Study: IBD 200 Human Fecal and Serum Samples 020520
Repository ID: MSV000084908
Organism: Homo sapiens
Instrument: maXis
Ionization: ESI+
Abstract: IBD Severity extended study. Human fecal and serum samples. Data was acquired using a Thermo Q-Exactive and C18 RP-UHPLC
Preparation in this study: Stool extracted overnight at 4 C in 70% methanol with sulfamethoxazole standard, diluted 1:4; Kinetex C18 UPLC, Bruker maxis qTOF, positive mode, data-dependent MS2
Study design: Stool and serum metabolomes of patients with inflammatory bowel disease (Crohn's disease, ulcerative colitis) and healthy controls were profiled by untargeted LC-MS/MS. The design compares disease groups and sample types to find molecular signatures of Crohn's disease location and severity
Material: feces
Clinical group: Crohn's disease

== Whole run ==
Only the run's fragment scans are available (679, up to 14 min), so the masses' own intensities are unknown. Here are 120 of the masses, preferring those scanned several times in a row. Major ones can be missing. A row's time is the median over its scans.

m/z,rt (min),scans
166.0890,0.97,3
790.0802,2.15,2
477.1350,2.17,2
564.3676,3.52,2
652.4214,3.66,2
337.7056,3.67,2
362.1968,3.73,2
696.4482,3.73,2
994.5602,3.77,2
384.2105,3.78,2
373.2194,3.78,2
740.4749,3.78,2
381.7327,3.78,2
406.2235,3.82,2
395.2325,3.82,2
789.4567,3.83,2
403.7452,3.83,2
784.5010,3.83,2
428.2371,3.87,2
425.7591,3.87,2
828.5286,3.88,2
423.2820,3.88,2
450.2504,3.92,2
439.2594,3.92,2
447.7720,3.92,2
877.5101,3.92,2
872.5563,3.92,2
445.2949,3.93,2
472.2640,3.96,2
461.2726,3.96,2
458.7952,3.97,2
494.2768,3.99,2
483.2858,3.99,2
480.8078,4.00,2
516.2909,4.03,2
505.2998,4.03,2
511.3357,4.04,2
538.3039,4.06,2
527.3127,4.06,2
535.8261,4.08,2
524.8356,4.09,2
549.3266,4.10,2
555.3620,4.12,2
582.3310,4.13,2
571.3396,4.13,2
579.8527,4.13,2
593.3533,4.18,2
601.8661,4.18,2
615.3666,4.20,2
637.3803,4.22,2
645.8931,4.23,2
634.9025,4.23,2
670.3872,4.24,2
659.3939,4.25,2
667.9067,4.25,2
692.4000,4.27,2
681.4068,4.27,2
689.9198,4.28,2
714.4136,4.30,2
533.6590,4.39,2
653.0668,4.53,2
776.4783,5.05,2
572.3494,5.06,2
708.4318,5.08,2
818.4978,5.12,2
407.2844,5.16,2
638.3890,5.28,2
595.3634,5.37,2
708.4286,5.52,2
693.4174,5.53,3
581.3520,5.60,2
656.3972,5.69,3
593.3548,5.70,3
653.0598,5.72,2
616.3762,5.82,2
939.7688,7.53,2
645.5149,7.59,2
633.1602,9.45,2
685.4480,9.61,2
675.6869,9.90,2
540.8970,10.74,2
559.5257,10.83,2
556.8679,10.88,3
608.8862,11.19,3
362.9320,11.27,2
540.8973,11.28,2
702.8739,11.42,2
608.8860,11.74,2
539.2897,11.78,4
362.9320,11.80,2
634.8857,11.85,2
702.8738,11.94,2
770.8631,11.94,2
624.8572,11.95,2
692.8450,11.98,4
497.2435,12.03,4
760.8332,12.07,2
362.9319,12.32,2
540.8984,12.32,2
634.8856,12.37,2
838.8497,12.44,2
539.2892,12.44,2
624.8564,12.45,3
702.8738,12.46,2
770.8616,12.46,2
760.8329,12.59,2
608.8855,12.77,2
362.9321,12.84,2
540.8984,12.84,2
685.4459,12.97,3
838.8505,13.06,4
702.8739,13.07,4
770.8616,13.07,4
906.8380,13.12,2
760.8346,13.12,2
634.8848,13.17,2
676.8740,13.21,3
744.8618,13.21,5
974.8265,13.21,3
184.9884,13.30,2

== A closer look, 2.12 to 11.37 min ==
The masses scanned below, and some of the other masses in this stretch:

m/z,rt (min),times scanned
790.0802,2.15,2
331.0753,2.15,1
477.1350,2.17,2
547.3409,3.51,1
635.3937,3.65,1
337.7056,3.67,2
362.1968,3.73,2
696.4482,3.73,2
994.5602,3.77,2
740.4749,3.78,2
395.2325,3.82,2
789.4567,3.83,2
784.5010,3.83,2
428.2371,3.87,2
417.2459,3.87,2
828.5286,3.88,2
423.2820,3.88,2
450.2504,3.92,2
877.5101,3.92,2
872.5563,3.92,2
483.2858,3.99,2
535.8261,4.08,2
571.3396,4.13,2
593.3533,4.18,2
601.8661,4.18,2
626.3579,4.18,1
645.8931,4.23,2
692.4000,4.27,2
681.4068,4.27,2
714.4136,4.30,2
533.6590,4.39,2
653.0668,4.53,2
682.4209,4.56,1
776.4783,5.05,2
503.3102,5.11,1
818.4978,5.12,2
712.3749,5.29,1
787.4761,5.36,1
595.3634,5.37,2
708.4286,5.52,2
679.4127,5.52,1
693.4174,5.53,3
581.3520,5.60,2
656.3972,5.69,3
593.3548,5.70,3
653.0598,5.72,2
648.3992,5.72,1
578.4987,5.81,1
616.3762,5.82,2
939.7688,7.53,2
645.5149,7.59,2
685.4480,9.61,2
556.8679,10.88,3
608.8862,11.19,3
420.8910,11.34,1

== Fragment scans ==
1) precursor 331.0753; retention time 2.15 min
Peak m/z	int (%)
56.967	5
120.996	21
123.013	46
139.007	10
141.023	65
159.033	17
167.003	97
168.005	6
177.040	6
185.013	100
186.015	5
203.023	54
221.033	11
Likely metal adduct ion. Confidence 0.62.

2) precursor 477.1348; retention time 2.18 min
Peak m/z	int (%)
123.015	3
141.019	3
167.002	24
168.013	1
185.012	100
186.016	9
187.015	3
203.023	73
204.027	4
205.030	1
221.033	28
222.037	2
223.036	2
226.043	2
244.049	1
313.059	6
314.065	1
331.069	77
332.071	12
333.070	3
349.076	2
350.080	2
Likely metal adduct ion. Confidence 0.73.

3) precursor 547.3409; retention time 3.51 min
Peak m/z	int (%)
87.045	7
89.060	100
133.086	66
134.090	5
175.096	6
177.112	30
[M+H]+ of C24H50O13, probably dodecaethylene glycol, OCCOCCOCCOCCOCCOCCOCCOCCOCCOCCOCCOCCO. Confidence 0.84.
Peaks:
- 175.096 = C8H15O4+
- 89.060 = C4H9O2+
- 87.045 = C4H7O2+
Chance of each structure for C24H50O13 [M+H]+:
- dodecaethylene glycol, OCCOCCOCCOCCOCCOCCOCCOCCOCCOCCOCCOCCO 0.84
- other 0.16

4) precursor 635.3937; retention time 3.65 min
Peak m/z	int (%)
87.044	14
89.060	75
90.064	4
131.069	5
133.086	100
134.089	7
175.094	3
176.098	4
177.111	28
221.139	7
[M+H]+ of C28H58O15, probably HO-PEG14-OH, OCCOCCOCCOCCOCCOCCOCCOCCOCCOCCOCCOCCOCCOCCO. Confidence 0.82.
Peaks:
- 89.060 = C4H9O2+
- 87.044 = C4H7O2+
Chance of each structure for C28H58O15 [M+H]+:
- HO-PEG14-OH, OCCOCCOCCOCCOCCOCCOCCOCCOCCOCCOCCOCCOCCOCCO 0.82
- other 0.18

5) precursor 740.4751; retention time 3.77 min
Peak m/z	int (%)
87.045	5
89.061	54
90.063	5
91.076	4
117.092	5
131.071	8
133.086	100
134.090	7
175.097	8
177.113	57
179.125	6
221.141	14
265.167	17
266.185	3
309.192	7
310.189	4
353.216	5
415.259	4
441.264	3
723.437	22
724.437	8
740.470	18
[M+NH4]+ of C32H66O17; best candidate, uncertain: HO-PEG16-OH, OCCOCCOCCOCCOCCOCCOCCOCCOCCOCCOCCOCCOCCOCCOCCOCCO. Confidence 0.68.
Peaks:
- 740.470 = C32H70NO17+ (precursor)
- 724.437 = C31H66NO17+ loss of CH4
- 723.437 = C32H67O17+ loss of NH3
- 353.216 = C16H33O8+
- 309.192 = C14H29O7+
- 175.097 = C8H15O4+
- 117.092 = C6H13O2+
- 89.061 = C4H9O2+
- 87.045 = C4H7O2+
Chance of each structure for C32H66O17 [M+NH4]+:
- HO-PEG16-OH, OCCOCCOCCOCCOCCOCCOCCOCCOCCOCCOCCOCCOCCOCCOCCOCCO 0.68
- other 0.32

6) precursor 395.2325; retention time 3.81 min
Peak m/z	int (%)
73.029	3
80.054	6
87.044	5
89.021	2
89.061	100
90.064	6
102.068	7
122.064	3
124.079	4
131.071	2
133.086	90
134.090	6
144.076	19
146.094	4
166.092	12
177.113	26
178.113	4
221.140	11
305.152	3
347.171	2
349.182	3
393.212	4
Reads as magnesium adduct ion (MgC18H33N3O5+). Confidence 0.52.

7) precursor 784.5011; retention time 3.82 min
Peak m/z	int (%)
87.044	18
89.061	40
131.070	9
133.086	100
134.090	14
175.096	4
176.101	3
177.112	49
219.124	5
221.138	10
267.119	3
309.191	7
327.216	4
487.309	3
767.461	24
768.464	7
[M+NH4]+ of C34H70O18, probably HO-PEG17-OH, OCCOCCOCCOCCOCCOCCOCCOCCOCCOCCOCCOCCOCCOCCOCCOCCOCCO. Confidence 0.80.
Peaks:
- 767.461 = C34H71O18+ loss of NH3
- 327.216 = C18H31O5+
- 309.191 = C14H29O7+
- 219.124 = C10H19O5+
- 175.096 = C8H15O4+
- 89.061 = C4H9O2+
- 87.044 = C4H7O2+
Chance of each structure for C34H70O18 [M+NH4]+:
- HO-PEG17-OH, OCCOCCOCCOCCOCCOCCOCCOCCOCCOCCOCCOCCOCCOCCOCCOCCOCCO 0.80
- other 0.20

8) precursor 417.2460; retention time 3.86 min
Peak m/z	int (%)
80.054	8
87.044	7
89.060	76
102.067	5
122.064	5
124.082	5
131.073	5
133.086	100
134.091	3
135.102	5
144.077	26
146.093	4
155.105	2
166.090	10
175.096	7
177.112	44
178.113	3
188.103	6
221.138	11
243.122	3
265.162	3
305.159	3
Reads as magnesium adduct ion (MgC13H37N4O9+). Confidence 0.59.

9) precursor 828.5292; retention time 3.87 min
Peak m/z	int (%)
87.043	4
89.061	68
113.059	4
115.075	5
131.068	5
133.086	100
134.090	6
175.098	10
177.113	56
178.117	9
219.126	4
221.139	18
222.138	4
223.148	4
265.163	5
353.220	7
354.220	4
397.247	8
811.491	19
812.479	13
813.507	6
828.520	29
[M+NH4]+ of C36H74O19; best candidate, uncertain: OCCOCCOCCOCCOCCOCCOCCOCCOCCOCCOCCOCCOCCOCCOCCOCCOCCOCCO. Confidence 0.64.
Peaks:
- 828.520 = C36H78NO19+ (precursor)
- 812.479 = C35H74NO19+ loss of CH4
- 811.491 = C36H75O19+ loss of NH3
- 354.220 = C26H28N+
- 265.163 = C12H25O6+
- 223.148 = C17H19+
- 175.098 = C8H15O4+
- 115.075 = C6H11O2+
- 113.059 = C6H9O2+
- 89.061 = C4H9O2+
- 87.043 = C4H7O2+
Chance of each structure for C36H74O19 [M+NH4]+:
- OCCOCCOCCOCCOCCOCCOCCOCCOCCOCCOCCOCCOCCOCCOCCOCCOCCOCCO 0.64
- other 0.36

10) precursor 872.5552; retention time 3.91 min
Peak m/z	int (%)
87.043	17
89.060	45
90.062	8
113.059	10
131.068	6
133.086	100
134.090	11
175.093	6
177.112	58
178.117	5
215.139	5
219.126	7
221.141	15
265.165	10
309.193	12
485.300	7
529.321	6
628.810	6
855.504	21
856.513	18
[M+NH4]+ of C38H78O20; best candidate, uncertain: OCCOCCOCCOCCOCCOCCOCCOCCOCCOCCOCCOCCOCCOCCOCCOCCOCCOCCOCCO. Confidence 0.67.
Peaks:
- 856.513 = C37H78NO20+ loss of CH4
- 309.193 = C14H29O7+
- 265.165 = C12H25O6+
- 113.059 = C6H9O2+
- 89.060 = C4H9O2+
- 87.043 = C4H7O2+
Chance of each structure for C38H78O20 [M+NH4]+:
- OCCOCCOCCOCCOCCOCCOCCOCCOCCOCCOCCOCCOCCOCCOCCOCCOCCOCCOCCO 0.67
- other 0.33

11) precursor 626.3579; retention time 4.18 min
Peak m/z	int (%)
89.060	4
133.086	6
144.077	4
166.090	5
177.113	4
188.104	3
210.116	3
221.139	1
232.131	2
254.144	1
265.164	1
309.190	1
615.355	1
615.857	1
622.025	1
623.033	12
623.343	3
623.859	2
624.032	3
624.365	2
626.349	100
Ion formula probably C33H48N5O7+. Another ion of the same compound would help confirm this. Confidence 0.76.
Peaks:
- 626.349 = C33H48N5O7+ (precursor)
- 254.144 = C7H20N5O5+

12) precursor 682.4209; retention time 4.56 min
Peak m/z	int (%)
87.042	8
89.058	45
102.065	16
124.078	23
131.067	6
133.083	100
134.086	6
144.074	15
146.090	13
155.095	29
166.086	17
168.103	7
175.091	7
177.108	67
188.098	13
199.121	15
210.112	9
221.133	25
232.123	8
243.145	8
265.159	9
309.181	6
Ion formula probably C29H64NO16+. The call may need more than this one scan. Much of the strong signal is not assigned to this ion.

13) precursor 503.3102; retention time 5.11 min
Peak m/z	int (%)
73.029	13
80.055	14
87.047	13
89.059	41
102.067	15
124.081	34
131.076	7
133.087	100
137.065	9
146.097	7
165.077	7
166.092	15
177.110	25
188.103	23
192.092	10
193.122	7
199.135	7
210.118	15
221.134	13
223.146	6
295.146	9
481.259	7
[M+H]+ of C22H46O12, probably undecaethylene glycol, OCCOCCOCCOCCOCCOCCOCCOCCOCCOCCOCCO. Confidence 0.82.
Peaks:
- 223.146 = C17H19+
- 199.135 = C11H19O3+
- 193.122 = C12H17O2+
- 165.077 = C6H13O5+
- 89.059 = C4H9O2+
- 73.029 = C3H5O2+
Chance of each structure for C22H46O12 [M+H]+:
- undecaethylene glycol, OCCOCCOCCOCCOCCOCCOCCOCCOCCOCCOCCO 0.82
- other 0.18

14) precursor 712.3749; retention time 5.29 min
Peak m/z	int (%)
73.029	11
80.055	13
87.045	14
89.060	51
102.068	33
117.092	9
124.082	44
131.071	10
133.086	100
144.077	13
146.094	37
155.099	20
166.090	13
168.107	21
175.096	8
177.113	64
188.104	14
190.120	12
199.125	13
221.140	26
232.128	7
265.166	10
Ion formula probably C32H58NO16+. Confidence 0.68.
Peaks:
- 265.166 = C12H25O6+
- 175.096 = C8H15O4+
- 117.092 = C6H13O2+
- 89.060 = C4H9O2+
- 87.045 = C4H7O2+
- 73.029 = C3H5O2+

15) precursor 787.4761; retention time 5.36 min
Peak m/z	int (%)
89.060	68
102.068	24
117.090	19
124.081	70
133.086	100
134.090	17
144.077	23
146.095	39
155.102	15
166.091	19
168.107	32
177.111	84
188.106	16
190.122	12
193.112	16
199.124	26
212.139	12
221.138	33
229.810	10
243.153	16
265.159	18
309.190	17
Ion formula probably C39H63N8O9+. The call may need more than this one scan. Confidence 0.54.
Peaks:
- 212.139 = C10H18N3O2+
- 190.122 = C12H16NO+
- 117.090 = C6H13O2+

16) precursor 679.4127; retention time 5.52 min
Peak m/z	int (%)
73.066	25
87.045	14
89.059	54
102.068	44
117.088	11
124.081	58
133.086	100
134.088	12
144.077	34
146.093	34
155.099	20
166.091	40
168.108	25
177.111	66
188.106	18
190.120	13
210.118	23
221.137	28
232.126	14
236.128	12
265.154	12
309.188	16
[M+H]+ of C30H62O16, probably HO-PEG15-OH, OCCOCCOCCOCCOCCOCCOCCOCCOCCOCCOCCOCCOCCOCCOCCO. Confidence 0.79.
Peaks:
- 89.059 = C4H9O2+
- 87.045 = C4H7O2+
- 73.066 = C4H9O+
Chance of each structure for C30H62O16 [M+H]+:
- HO-PEG15-OH, OCCOCCOCCOCCOCCOCCOCCOCCOCCOCCOCCOCCOCCOCCOCCO 0.79
- other 0.21

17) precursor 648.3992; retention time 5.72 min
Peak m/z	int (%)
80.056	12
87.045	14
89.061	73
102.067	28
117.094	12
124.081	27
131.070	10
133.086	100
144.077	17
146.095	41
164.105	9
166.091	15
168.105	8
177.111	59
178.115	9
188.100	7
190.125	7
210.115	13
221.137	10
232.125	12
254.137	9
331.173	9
Ion formula probably C32H58NO12+. This scan alone may not settle the call. Confidence 0.67.
Peaks:
- 331.173 = C16H27O7+
- 254.137 = C13H20NO4+
- 164.105 = C10H14NO+
- 89.061 = C4H9O2+
- 87.045 = C4H7O2+

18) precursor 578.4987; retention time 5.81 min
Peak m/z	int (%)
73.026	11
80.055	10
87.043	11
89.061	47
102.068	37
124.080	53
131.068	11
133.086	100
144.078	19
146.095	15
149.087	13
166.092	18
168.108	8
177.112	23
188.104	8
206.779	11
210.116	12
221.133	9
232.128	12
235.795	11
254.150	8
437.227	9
Ion formula probably C32H68NO7+. Confidence 0.54.
Peaks:
- 87.043 = C4H7O2+

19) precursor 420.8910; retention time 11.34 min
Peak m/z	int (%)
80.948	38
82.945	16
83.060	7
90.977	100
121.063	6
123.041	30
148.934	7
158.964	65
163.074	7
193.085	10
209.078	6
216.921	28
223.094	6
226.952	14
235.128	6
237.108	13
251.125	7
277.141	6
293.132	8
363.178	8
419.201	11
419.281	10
Likely inorganic or metal-containing ion. Confidence 0.80.

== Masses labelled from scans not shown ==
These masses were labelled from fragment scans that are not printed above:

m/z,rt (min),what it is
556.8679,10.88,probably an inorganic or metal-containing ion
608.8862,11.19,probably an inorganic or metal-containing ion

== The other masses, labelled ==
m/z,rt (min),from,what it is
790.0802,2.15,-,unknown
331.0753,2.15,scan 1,probably a metal adduct ion
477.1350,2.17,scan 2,probably a metal adduct ion
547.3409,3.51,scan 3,"likely dodecaethylene glycol, C24H50O13 [M+H]+, usually a lab contaminant"
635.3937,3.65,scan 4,"likely HO-PEG14-OH, C28H58O15 [M+H]+, usually a lab contaminant"
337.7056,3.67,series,"likely a PEG-type polymer or detergent, one of a series 44.026 Da apart in neutral mass"
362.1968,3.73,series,"likely a PEG-type polymer or detergent, one of a series 44.026 Da apart in neutral mass"
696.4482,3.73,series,"likely a PEG-type polymer or detergent, one of a series 44.026 Da apart in neutral mass"
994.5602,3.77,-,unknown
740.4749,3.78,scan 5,"tentatively HO-PEG16-OH, C32H66O17 [M+NH4]+, usually a lab contaminant"
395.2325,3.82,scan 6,"probably a magnesium adduct ion, in a PEG-type series, so probably a contaminant"
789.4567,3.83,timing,"probably [M+Na]+ of the molecule that gives 784.5010 (likely HO-PEG17-OH), usually a lab contaminant"
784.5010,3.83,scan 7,"likely HO-PEG17-OH, C34H70O18 [M+NH4]+, usually a lab contaminant"
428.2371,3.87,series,"likely a PEG-type polymer or detergent, one of a series 44.026 Da apart in neutral mass"
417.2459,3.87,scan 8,"probably a magnesium adduct ion, in a PEG-type series, so probably a contaminant"
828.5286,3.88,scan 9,"tentatively OCCOCCOCCOCCOCCOCCOCCOCCOCCOCCOCCOCCOCCOCCOCCOCCOCCOCCO, C36H74O19 [M+NH4]+, usually a lab contaminant"
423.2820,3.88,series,"likely a PEG-type polymer or detergent, one of a series 44.026 Da apart in neutral mass"
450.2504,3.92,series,"likely a PEG-type polymer or detergent, one of a series 44.026 Da apart in neutral mass"
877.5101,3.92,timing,"probably [M+Na]+ of the molecule that gives 872.5563 (C38H78O20), usually a lab contaminant"
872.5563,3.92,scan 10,"tentatively OCCOCCOCCOCCOCCOCCOCCOCCOCCOCCOCCOCCOCCOCCOCCOCCOCCOCCOCCO, C38H78O20 [M+NH4]+, usually a lab contaminant"
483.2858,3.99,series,"likely a PEG-type polymer or detergent, one of a series 44.026 Da apart in neutral mass"
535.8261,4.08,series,"likely a PEG-type polymer or detergent, one of a series 44.026 Da apart in neutral mass"
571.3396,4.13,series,"likely a PEG-type polymer or detergent, one of a series 44.026 Da apart in neutral mass"
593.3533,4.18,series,"likely a PEG-type polymer or detergent, one of a series 44.026 Da apart in neutral mass"
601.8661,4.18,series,"likely a PEG-type polymer or detergent, one of a series 44.026 Da apart in neutral mass"
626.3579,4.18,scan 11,tentatively C33H48N5O7+
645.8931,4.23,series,"likely a PEG-type polymer or detergent, one of a series 44.026 Da apart in neutral mass"
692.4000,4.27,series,"likely a PEG-type polymer or detergent, one of a series 44.026 Da apart in neutral mass"
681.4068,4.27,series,"likely a PEG-type polymer or detergent, one of a series 44.026 Da apart in neutral mass"
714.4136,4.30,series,"likely a PEG-type polymer or detergent, one of a series 44.026 Da apart in neutral mass"
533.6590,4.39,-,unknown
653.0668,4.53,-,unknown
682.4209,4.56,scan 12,tentatively C29H64NO16+ (the spectrum may be mixed)
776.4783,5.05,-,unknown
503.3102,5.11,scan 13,"likely undecaethylene glycol, C22H46O12 [M+H]+, usually a lab contaminant"
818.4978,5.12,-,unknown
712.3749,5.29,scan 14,tentatively C32H58NO16+
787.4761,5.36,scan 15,tentatively C39H63N8O9+
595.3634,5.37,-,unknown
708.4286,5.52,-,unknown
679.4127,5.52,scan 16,"likely HO-PEG15-OH, C30H62O16 [M+H]+, usually a lab contaminant"
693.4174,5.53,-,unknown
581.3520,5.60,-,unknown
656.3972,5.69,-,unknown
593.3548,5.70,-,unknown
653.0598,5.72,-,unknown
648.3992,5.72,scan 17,tentatively C32H58NO12+
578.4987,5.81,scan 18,tentatively C32H68NO7+
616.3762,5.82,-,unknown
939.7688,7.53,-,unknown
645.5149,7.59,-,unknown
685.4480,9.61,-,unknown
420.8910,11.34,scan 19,probably an inorganic or metal-containing ion

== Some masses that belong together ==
- At 3.83 min, 2 masses probably come from one molecule, likely HO-PEG17-OH (C34H70O18), usually a lab contaminant: 784.5010 [M+NH4]+ and 789.4567 [M+Na]+.
- At 3.92 min, 2 masses probably come from one molecule, tentatively OCCOCCOCCOCCOCCOCCOCCOCCOCCOCCOCCOCCOCCOCCOCCOCCOCCOCCOCCO (C38H78O20), usually a lab contaminant: 872.5563 [M+NH4]+ and 877.5101 [M+Na]+.